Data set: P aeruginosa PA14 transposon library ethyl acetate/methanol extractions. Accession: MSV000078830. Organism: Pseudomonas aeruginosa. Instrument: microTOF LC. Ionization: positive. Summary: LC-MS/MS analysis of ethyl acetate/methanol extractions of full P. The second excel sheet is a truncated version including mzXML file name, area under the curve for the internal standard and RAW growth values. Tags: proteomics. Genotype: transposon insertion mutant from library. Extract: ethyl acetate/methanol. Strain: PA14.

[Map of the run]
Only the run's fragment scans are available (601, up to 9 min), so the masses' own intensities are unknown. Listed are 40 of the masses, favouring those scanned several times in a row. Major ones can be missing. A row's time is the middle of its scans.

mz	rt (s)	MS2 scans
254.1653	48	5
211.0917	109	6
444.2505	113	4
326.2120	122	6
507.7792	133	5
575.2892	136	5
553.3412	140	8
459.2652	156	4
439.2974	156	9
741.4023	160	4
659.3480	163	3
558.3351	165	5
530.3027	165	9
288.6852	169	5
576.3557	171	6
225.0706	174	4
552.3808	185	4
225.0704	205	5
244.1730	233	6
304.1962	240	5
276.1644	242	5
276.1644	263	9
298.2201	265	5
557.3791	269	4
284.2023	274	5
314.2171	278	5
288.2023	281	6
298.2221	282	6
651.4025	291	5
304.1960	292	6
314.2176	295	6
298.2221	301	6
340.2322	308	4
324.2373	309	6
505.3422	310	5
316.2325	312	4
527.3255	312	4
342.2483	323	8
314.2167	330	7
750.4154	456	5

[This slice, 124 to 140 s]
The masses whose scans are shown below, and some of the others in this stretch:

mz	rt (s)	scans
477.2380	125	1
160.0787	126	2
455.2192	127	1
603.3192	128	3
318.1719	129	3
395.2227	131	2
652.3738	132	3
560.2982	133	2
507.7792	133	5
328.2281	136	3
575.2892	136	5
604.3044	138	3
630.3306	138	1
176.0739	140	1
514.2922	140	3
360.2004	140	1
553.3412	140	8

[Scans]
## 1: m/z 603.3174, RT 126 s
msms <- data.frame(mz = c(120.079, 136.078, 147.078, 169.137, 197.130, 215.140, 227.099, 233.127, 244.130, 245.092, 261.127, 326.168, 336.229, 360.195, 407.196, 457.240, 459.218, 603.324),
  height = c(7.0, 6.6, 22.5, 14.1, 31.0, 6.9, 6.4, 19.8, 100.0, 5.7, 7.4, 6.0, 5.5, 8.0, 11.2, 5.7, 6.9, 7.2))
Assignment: Ion C29H43N6O8+, likely [M+H]+ of C29H42N6O8; structure open.
Peaks: 261.127 C19H17O+; 245.092 C13H13N2O3+; 244.130 C10H18N3O4+; 227.099 C5H15N4O6+; 215.140 C10H19N2O3+; 197.130 C10H17N2O2+; 147.078 C5H11N2O3+; 120.079 C8H10N+
Ranked candidates for C29H42N6O8 [M+H]+: CC(C)C(N)C(=O)N1CCCC1C(=O)NC(Cc1ccc(O)cc1)C(=O)N1CCCC1C(=O)NC(CCC(N)=O)C(=O)O 0.43; CC(C)C(NC(=O)C1CCCN1)C(=O)NC(Cc1ccc(O)cc1)C(=O)NC(CCC(N)=O)C(=O)N1CCCC1C(=O)O (in silico) 0.03; none of these 0.54

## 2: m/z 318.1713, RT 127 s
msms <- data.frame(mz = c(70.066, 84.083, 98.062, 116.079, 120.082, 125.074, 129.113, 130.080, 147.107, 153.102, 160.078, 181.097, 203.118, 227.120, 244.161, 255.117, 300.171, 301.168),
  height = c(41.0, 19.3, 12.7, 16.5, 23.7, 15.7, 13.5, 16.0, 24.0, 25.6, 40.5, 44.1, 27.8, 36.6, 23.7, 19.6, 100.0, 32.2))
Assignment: Best ion formula, uncertain: C18H24NO4+. This scan alone may not settle the call. Much of the strong signal is not assigned to this ion.

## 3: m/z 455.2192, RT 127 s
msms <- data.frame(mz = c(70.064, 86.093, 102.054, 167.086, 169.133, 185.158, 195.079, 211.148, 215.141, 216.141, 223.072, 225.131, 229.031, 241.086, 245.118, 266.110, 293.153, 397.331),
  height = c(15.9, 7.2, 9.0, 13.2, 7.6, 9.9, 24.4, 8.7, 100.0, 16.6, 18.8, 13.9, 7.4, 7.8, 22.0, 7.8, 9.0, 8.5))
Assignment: Ion C20H31N4O8+, likely [M+H]+ of C20H30N4O8; structure open. This scan alone may not settle the call.
Peaks: 245.118 C15H17O3+; 241.086 C15H13O3+; 225.131 C9H21O6+; 223.072 C10H11N2O4+; 211.148 C16H19+; 169.133 C9H17N2O+; 167.086 C13H11+; 102.054 C4H8NO2+; 70.064 C4H8N+
Ranked candidates for C20H30N4O8 [M+H]+: CC(C)C(NC(=O)C1CCCN1C(=O)C(CCC(=O)O)NC(=O)C1CCC(=O)N1)C(=O)O (in silico) 0.13; none of these 0.87

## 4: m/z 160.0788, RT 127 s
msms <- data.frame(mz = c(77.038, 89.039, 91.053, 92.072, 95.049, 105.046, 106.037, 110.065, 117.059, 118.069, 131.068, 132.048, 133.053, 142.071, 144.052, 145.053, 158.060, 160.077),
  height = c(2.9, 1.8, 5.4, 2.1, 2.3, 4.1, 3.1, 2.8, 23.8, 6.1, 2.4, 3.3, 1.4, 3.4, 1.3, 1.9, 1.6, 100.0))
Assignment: Ion formula C10H10NO+; adduct and structure open.

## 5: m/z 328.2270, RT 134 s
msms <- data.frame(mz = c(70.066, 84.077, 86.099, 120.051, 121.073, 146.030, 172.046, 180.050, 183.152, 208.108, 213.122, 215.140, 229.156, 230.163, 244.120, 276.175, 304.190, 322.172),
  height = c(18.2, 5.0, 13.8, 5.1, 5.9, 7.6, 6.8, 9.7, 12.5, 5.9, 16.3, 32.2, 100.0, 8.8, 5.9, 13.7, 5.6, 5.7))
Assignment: Best ion formula, uncertain: C16H30N3O4+. This scan alone may not settle the call.
Peaks: 229.156 C11H21N2O3+ (loss of C5H9NO); 215.140 C10H19N2O3+; 213.122 C10H17N2O3+; 70.066 C4H8N+
Ranked candidates for C16H29N3O4 [M+H]+: Ile-Pro-Val, CCC(C)C(N)C(=O)N1CCCC1C(=O)NC(C(=O)O)C(C)C 0.15; CCC(C)C(NC(=O)C1CCCN1C(=O)C(N)C(C)C)C(=O)O 0.14; Diprotin B, CC(C)CC(NC(=O)C1CCCN1C(=O)C(N)C(C)C)C(=O)O 0.07; Leu-Pro-Val, CC(C)CC(N)C(=O)N1CCCC1C(=O)NC(C(=O)O)C(C)C 0.03; none of these 0.61

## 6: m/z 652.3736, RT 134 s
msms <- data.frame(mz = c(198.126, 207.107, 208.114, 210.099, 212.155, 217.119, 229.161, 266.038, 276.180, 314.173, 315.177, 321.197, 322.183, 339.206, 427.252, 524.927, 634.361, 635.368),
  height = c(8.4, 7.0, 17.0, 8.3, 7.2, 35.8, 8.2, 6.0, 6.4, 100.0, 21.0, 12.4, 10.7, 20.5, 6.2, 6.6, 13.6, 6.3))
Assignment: Ion C30H50N7O9+, likely [M+H]+ of C30H49N7O9; structure open. Class: Polypeptides. This scan alone may not settle the call.
Peaks: 634.361 C30H48N7O8+ (loss of H2O); 321.197 C21H25N2O+; 229.161 C16H21O+; 198.126 C14H16N+
Ranked candidates for C30H49N7O9 [M+H]+: CC(C)CC(NC(=O)C1CCCN1C(=O)C(N)CCC(N)=O)C(=O)N1CCCC1C(=O)N1CCCC1C(=O)NC(C(=O)O)C(C)O (in silico) 0.11; none of these 0.89

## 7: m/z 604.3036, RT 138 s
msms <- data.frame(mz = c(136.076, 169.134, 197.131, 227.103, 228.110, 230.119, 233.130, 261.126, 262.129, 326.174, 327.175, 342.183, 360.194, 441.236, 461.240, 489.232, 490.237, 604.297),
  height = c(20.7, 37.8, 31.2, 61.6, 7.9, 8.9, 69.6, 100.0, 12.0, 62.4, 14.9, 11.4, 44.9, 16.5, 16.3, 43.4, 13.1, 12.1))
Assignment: [M+H]+ of C29H41N5O9; probably beta-casochemotide-1, CC(C)C(NC(=O)C1CCCN1C(=O)C(N)Cc1ccc(O)cc1)C(=O)NC(CCC(=O)O)C(=O)N1CCCC1C(=O)O or a near isomer. Class: Polypeptides.
Peaks: 604.297 precursor; 489.232 C24H33N4O7+; 230.119 C14H16NO2+; 227.103 C10H15N2O4+; 197.131 C15H17+; 169.134 C9H17N2O+; 136.076 C8H10NO+

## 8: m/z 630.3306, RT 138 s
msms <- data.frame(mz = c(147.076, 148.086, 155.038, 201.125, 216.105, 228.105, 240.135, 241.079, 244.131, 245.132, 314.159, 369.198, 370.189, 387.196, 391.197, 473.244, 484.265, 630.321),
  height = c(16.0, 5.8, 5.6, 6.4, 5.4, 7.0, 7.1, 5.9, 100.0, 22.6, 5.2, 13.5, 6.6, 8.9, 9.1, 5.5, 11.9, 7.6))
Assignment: Ion C30H44N7O8+, likely [M+H]+ of C30H43N7O8; structure open. This scan alone may not settle the call.
Peaks: 630.321 precursor; 240.135 C11H18N3O3+; 148.086 C8H10N3+; 147.076 C5H11N2O3+
Ranked candidates for C30H43N7O8 [M+H]+: NCCCCC(NC(=O)C1CCC(=O)N1)C(=O)NC(Cc1ccccc1)C(=O)N1CCCC1C(=O)NC(CCC(N)=O)C(=O)O (in silico) 0.15; none of these 0.85

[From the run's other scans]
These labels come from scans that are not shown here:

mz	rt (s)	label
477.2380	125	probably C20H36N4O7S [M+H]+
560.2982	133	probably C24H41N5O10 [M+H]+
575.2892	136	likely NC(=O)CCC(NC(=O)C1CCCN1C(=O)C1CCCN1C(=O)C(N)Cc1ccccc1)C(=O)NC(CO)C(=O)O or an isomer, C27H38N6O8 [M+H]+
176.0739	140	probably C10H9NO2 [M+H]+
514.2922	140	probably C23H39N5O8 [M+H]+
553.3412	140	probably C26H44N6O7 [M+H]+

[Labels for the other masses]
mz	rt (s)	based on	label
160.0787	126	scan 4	probably C10H10NO+
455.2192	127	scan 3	probably C20H30N4O8 [M+H]+
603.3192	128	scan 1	probably C29H42N6O8 [M+H]+
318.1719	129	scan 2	tentatively C18H24NO4+ (the spectrum may be mixed)
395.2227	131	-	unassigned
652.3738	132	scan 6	probably C30H49N7O9 [M+H]+
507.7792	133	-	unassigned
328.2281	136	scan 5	tentatively C16H30N3O4+
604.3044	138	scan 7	likely beta-casochemotide-1 or an isomer, C29H41N5O9 [M+H]+
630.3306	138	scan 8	probably C30H43N7O8 [M+H]+
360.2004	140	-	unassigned